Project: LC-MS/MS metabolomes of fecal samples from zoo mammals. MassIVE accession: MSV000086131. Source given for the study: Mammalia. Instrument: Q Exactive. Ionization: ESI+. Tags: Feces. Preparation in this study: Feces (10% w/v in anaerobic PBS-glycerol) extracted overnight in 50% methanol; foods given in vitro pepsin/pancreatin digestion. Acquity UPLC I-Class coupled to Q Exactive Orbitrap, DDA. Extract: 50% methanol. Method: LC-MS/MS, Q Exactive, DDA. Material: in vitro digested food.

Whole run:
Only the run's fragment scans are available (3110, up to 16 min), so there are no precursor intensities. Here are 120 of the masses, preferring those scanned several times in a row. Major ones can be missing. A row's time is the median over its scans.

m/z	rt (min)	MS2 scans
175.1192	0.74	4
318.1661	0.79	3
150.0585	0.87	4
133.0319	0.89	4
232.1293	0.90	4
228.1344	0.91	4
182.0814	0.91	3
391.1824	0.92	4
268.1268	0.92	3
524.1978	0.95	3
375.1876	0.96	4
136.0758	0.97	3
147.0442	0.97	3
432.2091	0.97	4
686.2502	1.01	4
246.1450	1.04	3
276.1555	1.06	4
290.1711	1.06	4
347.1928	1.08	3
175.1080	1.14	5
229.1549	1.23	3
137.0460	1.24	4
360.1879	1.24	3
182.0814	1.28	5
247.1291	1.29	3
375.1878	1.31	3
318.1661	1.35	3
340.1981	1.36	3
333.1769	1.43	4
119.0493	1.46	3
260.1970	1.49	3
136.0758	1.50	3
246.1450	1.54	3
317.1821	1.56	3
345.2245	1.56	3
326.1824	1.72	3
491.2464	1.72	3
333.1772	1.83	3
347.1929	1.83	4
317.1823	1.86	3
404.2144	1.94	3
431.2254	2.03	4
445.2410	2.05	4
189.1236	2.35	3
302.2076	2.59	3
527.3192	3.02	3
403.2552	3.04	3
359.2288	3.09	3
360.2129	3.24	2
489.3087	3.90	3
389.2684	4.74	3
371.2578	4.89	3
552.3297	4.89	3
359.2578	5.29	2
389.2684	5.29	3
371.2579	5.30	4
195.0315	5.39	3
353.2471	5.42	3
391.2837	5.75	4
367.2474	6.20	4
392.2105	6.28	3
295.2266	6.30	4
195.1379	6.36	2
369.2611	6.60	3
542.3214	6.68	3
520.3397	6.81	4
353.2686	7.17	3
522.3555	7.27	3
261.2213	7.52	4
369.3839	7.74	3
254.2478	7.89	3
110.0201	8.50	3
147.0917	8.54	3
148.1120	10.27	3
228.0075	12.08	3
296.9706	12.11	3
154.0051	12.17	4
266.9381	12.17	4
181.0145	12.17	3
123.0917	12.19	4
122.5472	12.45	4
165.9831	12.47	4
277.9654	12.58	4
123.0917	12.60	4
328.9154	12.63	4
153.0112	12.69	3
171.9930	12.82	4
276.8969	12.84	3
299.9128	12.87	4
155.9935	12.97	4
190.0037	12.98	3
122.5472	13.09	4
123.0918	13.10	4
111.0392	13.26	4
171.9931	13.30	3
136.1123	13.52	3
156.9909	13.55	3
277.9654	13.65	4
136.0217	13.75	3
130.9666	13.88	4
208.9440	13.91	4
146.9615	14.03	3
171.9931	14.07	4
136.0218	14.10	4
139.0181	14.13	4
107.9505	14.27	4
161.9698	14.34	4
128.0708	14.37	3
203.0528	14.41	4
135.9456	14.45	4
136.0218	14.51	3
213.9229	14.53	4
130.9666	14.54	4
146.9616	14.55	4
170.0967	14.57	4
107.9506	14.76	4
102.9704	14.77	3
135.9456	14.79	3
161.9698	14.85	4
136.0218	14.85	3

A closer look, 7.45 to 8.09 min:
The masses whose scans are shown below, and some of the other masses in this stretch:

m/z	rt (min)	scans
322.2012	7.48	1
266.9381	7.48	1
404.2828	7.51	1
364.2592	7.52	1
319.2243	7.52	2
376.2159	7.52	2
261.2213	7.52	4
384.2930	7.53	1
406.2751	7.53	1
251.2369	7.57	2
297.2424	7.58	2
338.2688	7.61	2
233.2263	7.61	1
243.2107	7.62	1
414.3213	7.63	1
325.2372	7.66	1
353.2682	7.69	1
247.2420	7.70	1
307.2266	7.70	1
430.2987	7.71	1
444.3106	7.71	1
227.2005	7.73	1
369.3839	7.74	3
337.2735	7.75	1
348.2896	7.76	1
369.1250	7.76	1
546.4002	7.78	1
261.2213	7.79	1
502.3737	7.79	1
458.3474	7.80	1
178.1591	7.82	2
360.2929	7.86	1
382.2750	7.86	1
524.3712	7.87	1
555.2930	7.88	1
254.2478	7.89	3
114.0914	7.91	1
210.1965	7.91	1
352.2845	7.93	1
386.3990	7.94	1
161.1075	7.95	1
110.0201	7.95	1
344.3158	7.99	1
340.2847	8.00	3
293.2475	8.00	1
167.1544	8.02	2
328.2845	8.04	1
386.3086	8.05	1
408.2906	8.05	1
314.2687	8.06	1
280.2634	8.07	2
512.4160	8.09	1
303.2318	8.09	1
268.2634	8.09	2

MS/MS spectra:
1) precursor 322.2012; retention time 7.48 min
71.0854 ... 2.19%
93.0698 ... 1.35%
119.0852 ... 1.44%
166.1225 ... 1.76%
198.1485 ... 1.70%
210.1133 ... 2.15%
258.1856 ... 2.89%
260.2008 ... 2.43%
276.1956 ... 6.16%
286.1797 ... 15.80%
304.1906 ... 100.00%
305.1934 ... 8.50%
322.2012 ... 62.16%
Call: Assigned ions: 304.1906 C18H26NO3+, 286.1797 C18H24NO2+. Likely formula C18H27NO4 ([M+H]+, ion C18H28NO4+). Estimated probability 0.97.

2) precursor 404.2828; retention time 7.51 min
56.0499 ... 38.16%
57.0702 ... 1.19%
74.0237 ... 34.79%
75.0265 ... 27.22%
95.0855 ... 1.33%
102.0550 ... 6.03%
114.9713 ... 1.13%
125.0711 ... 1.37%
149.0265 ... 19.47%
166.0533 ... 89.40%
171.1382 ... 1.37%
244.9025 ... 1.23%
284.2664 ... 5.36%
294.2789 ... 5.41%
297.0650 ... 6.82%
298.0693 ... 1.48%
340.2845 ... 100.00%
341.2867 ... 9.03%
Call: Likely formula C21H41NO4S ([M+H]+, ion C21H42NO4S+). Estimated probability 0.99. Class: Carboxylic acids and derivatives.
Chance of each structure for C21H41NO4S [M+H]+: 2-(hexadecanoylamino)-4-methylsulfinylbutanoic acid, CCCCCCCCCCCCCCCC(=O)NC(CCS(C)=O)C(=O)O (in silico) 0.16; something else 0.84

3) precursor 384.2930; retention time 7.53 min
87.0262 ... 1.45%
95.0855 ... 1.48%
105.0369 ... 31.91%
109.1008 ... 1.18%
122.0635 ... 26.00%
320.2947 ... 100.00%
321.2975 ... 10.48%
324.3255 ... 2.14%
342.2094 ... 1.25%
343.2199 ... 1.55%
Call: Assigned product ions: 320.2947 C21H38NO+, 122.0635 C4H12NOS+, 105.0369 C4H9OS+. Ion formula probably C22H42NO2S+. Estimated probability 0.58.

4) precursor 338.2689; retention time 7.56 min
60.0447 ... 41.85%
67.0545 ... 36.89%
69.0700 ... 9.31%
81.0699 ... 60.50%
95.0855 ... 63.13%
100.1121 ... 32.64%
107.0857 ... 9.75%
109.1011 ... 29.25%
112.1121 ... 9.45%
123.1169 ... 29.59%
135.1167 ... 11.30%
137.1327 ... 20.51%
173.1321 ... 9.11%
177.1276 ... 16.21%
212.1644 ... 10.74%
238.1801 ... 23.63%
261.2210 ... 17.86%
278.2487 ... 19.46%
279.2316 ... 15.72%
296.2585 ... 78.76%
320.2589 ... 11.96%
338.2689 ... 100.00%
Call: Ion formula C20H36NO3+; adduct and structure open. Estimated probability 1.00.

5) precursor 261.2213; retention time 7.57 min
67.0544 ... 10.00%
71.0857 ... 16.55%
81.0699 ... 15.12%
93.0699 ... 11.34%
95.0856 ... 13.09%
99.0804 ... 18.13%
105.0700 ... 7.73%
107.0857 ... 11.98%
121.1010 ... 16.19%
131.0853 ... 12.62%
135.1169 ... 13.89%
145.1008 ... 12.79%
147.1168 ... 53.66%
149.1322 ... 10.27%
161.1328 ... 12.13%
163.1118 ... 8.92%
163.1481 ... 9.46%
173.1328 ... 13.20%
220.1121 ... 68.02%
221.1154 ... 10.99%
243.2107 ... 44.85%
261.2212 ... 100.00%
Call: Neutral losses: H2O to 243.2107. Fragments: 243.2107 C18H27+, 147.1168 C11H15+. Ion formula C18H29O+; adduct and structure open. Estimated probability 1.00. Class: Fatty Acyls.

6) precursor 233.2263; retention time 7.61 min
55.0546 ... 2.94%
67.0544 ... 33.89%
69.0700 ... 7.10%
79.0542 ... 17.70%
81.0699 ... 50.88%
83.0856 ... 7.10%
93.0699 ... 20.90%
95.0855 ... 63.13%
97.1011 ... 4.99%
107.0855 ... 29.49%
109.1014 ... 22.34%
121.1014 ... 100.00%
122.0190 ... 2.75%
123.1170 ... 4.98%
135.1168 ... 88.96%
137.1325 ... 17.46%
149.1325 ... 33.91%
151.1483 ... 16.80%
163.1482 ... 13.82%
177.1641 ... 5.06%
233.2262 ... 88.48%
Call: Assigned ions: 135.1168 C10H15+, 121.1014 C9H13+, 95.0855 C7H11+. Ion formula C17H29+; adduct and structure open. Estimated probability 1.00.

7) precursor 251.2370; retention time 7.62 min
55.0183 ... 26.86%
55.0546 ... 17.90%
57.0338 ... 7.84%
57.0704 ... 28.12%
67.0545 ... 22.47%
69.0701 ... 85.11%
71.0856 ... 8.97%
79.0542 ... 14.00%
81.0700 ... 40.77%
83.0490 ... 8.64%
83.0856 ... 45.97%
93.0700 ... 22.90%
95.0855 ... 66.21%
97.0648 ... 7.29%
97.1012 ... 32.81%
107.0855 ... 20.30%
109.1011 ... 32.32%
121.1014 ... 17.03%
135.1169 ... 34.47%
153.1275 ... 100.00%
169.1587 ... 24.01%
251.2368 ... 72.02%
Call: Ion formula C17H31O+; adduct and structure open. Estimated probability 1.00. Class: Organooxygen compounds.

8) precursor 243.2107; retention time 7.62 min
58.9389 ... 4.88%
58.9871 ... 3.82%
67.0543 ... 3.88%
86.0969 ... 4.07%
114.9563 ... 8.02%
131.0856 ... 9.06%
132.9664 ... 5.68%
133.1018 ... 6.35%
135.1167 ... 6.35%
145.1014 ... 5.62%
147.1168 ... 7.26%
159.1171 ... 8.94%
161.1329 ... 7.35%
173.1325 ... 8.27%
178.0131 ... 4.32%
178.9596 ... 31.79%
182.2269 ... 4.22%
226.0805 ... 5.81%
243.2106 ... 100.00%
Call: Small ions: 173.1325 C13H17+, 161.1329 C12H17+, 159.1171 C12H15+, 147.1168 C11H15+, 131.0856 C10H11+.

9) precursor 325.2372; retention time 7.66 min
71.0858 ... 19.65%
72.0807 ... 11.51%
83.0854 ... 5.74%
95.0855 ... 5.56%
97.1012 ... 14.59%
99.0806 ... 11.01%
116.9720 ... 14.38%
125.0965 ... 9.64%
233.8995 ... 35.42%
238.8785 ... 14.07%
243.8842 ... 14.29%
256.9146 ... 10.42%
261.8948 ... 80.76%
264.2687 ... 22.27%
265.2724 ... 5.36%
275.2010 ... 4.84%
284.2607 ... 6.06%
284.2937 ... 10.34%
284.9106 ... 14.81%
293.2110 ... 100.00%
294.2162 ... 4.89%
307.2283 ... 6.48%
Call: Neutral losses: CH4O to 293.2110. Likely formula C19H32O4 ([M+H]+, ion C19H33O4+). Much of the strong signal is not assigned to this ion.

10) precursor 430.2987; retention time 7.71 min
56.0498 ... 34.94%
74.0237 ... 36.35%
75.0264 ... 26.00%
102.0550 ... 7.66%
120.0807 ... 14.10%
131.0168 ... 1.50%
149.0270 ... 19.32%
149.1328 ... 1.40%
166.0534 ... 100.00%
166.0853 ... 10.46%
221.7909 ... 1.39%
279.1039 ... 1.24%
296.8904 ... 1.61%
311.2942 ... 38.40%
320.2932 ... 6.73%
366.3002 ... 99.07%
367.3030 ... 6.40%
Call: Likely formula C23H43NO4S ([M+H]+, ion C23H44NO4S+). Estimated probability 0.97. Class: Carboxylic acids and derivatives.

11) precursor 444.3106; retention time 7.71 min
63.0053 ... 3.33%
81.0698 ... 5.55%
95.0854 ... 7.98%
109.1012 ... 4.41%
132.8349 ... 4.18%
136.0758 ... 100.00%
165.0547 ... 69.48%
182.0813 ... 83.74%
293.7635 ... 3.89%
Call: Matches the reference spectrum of FA 18:2 amide of tyrosine: C27H41NO4, ion [M+H]+. Class: N-acyl amide.

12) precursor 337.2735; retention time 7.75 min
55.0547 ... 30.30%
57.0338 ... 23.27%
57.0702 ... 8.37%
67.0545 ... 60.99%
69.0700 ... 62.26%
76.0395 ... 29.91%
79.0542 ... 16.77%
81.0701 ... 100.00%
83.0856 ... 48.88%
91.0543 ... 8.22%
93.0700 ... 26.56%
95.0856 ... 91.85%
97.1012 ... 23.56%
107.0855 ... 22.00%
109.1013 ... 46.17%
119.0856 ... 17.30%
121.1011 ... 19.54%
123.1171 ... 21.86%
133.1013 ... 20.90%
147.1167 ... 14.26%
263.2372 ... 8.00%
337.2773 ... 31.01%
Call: [M+H-H2O]+ of MG 18:2, C21H38O4. Estimated probability 0.91.

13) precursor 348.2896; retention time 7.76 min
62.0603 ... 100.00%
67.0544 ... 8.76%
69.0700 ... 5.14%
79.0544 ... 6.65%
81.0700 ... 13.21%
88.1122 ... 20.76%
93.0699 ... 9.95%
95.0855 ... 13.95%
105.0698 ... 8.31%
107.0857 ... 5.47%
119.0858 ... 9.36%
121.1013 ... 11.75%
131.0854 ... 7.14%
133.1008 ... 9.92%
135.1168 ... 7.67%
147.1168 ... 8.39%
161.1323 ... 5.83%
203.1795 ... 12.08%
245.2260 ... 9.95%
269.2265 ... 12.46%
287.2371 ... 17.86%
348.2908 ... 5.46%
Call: [M+H]+ of NAE 20:4, C22H37NO2 (rule-based lipid annotation).

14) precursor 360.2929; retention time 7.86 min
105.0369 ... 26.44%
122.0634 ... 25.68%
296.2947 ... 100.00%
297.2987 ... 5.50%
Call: Likely formula C20H41NO2S ([M+H]+, ion C20H42NO2S+). Estimated probability 0.97.
Chance of each structure for C20H41NO2S [M+H]+: CCCCCCCCCCCCCCCC(=O)NCCCS(C)=O (in silico) 0.15; something else 0.85

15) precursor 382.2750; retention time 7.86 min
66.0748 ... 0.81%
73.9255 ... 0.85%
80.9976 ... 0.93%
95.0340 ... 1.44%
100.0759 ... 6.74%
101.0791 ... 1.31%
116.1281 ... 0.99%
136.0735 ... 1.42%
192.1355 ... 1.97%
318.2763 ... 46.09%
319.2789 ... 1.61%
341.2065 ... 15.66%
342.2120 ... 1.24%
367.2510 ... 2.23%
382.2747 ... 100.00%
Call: Comes out with scan 14, and together they fit one molecule, C20H41NO2S, as [M+H]+ there and [M+Na]+ here. The ion is then C20H41NNaO2S+.

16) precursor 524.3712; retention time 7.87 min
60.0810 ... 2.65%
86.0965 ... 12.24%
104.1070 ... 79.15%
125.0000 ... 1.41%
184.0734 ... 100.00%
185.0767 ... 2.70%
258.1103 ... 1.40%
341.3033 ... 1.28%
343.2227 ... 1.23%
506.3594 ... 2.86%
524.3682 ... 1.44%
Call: [M+H]+ of LPC 18:0, C26H54NO7P (rule-based lipid annotation).

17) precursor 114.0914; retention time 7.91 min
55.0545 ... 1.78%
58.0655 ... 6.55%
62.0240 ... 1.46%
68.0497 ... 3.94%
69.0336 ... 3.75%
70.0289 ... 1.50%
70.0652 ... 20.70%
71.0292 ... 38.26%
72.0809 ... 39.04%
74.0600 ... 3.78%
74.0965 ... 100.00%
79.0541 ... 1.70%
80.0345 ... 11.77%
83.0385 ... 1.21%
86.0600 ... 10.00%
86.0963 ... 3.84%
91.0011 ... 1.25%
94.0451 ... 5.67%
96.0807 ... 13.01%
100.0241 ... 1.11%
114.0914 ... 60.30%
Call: Ion formula C6H12NO+; adduct and structure open. Estimated probability 0.98.

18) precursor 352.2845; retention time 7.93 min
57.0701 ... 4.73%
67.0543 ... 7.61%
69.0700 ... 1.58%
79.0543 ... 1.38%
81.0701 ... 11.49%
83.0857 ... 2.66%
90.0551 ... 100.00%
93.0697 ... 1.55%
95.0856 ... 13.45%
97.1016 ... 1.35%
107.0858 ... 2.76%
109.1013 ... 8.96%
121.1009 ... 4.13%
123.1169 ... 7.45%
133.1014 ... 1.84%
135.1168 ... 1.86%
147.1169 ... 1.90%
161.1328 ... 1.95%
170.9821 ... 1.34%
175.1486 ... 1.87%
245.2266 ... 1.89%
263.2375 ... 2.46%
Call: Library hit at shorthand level: FA 18:2 amide of alanine | C21H37NO3 | [M+H]+. Belongs to N-acyl amide.

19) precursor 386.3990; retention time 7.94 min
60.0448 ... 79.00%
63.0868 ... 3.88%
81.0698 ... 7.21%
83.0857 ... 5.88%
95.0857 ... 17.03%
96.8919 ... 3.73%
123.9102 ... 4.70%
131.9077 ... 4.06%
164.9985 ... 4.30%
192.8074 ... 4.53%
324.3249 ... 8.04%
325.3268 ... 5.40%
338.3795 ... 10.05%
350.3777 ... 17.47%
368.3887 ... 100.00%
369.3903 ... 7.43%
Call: Likely formula C24H51NO2 ([M+H]+, ion C24H52NO2+). Estimated probability 0.98.

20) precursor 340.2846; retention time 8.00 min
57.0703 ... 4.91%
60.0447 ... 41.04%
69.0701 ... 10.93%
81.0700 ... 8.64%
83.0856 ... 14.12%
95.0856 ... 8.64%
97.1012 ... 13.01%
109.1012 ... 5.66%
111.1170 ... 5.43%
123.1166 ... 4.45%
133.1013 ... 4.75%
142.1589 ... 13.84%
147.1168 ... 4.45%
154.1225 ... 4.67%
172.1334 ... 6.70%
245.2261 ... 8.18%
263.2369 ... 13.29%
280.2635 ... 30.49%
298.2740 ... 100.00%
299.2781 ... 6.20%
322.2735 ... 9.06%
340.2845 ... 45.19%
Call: Likely formula C20H37NO3 ([M+H]+, ion C20H38NO3+). Estimated probability 0.80. Class: Fatty Acyls.

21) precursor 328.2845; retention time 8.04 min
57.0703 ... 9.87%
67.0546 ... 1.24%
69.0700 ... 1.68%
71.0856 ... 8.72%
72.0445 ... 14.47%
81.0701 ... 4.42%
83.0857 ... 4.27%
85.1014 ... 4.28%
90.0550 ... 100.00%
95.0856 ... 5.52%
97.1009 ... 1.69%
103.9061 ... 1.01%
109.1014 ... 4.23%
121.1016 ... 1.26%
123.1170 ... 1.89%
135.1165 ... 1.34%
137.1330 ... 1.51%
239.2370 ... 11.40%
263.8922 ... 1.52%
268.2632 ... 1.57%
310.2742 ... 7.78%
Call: C19H37NO3, [M+H]+: Ala-C16:0 or an isomer (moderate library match). CCCCCCCCCCCCCCCC(=O)NC(C)C(=O)O Chain isomers are possible.

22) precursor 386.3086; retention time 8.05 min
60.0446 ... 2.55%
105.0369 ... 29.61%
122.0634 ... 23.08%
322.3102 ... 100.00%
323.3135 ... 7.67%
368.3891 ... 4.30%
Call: Likely formula C22H43NO2S ([M+H]+, ion C22H44NO2S+). Estimated probability 0.82.
Chance of each structure for C22H43NO2S [M+H]+: CCCCCCCCC=CCCCCCCCC(=O)NCCCS(C)=O (in silico) 0.19; something else 0.81

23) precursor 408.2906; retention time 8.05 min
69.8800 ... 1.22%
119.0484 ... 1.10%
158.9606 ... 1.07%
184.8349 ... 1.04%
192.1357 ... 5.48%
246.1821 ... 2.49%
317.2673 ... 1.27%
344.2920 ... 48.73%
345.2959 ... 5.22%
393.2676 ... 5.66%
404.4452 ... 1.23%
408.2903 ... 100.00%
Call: Elutes with scan 22, and together they fit one molecule, C22H43NO2S, as [M+H]+ there and [M+Na]+ here. So this ion is probably C22H43NNaO2S+.

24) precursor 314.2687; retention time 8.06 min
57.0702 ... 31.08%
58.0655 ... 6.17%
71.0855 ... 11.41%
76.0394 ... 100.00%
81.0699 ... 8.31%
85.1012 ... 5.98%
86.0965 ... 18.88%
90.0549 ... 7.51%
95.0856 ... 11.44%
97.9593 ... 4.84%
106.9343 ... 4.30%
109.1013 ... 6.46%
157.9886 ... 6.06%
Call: [M+H]+ of C18H35NO3. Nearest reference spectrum N-palmitoylglycine, CCCCCCCCCCCCCCCC(=O)NCC(=O)O; the fit is partial, so an isomer is as likely. Branching and double-bond position are not determined by this spectrum. Class: Organic acids and derivatives > Carboxylic acids and derivatives.

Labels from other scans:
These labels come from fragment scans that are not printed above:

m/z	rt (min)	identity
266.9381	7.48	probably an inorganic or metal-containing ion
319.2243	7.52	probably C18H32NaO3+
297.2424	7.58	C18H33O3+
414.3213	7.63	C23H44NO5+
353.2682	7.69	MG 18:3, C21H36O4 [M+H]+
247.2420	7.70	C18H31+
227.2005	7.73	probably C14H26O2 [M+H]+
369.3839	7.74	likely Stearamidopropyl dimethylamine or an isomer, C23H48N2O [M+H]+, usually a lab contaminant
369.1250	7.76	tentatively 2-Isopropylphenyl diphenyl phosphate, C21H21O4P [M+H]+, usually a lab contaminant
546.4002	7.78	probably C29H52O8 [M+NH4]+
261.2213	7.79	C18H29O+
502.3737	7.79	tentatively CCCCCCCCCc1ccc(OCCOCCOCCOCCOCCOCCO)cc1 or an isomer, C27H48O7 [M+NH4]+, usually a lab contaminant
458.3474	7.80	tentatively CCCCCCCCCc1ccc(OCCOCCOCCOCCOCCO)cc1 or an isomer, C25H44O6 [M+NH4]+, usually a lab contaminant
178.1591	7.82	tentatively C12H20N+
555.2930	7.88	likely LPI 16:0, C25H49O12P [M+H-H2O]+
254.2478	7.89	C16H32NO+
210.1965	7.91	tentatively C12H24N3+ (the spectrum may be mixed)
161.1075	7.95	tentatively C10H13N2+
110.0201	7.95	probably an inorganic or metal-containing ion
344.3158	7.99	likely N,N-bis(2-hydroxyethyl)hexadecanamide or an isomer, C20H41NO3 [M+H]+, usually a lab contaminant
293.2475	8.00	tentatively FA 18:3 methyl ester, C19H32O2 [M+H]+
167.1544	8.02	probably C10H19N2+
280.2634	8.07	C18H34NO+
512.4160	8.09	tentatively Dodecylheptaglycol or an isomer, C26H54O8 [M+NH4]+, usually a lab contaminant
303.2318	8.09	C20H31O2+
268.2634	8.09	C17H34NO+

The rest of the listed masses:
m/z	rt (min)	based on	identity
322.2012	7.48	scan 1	probably C18H27NO4 [M+H]+
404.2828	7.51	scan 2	probably C21H41NO4S [M+H]+
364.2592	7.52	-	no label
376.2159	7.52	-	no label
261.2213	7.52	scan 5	C18H29O+
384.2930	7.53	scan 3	tentatively C22H42NO2S+
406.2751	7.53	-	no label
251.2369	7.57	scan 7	C17H31O+
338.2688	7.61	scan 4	C20H36NO3+
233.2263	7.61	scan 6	C17H29+
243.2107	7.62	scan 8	no label
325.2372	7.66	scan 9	probably C19H32O4 [M+H]+ (the spectrum may be mixed)
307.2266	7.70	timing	probably [M+H-H2O]+ of the molecule that gives 325.2372 (C19H32O4)
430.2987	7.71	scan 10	probably C23H43NO4S [M+H]+
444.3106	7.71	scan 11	putatively FA 18:2 amide of tyrosine, C27H41NO4 [M+H]+
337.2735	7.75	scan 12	MG 18:2, C21H38O4 [M+H-H2O]+
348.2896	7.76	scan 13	NAE 20:4, C22H37NO2 [M+H]+
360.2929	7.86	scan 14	probably C20H41NO2S [M+H]+
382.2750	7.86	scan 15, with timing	probably [M+Na]+ of the molecule that gives 360.2929 (C20H41NO2S)
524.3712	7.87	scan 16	LPC 18:0, C26H54NO7P [M+H]+
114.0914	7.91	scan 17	C6H12NO+
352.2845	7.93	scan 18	putatively FA 18:2 amide of alanine, C21H37NO3 [M+H]+
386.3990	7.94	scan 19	probably C24H51NO2 [M+H]+
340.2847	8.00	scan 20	probably C20H37NO3 [M+H]+
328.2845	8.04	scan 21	tentatively Ala-C16:0 or an isomer, C19H37NO3 [M+H]+
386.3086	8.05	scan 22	probably C22H43NO2S [M+H]+
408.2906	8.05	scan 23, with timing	probably [M+Na]+ of the molecule that gives 386.3086 (C22H43NO2S)
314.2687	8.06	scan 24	tentatively N-palmitoylglycine or an isomer, C18H35NO3 [M+H]+

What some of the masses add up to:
- At 7.66 min, 2 masses probably come from one molecule, C19H32O4: 325.2372 [M+H]+ and 307.2266 [M+H-H2O]+.
- At 7.86 min, 2 masses probably come from one molecule, C20H41NO2S: 360.2929 [M+H]+ and 382.2750 [M+Na]+.
- At 8.05 min, 2 masses probably come from one molecule, C22H43NO2S: 386.3086 [M+H]+ and 408.2906 [M+Na]+.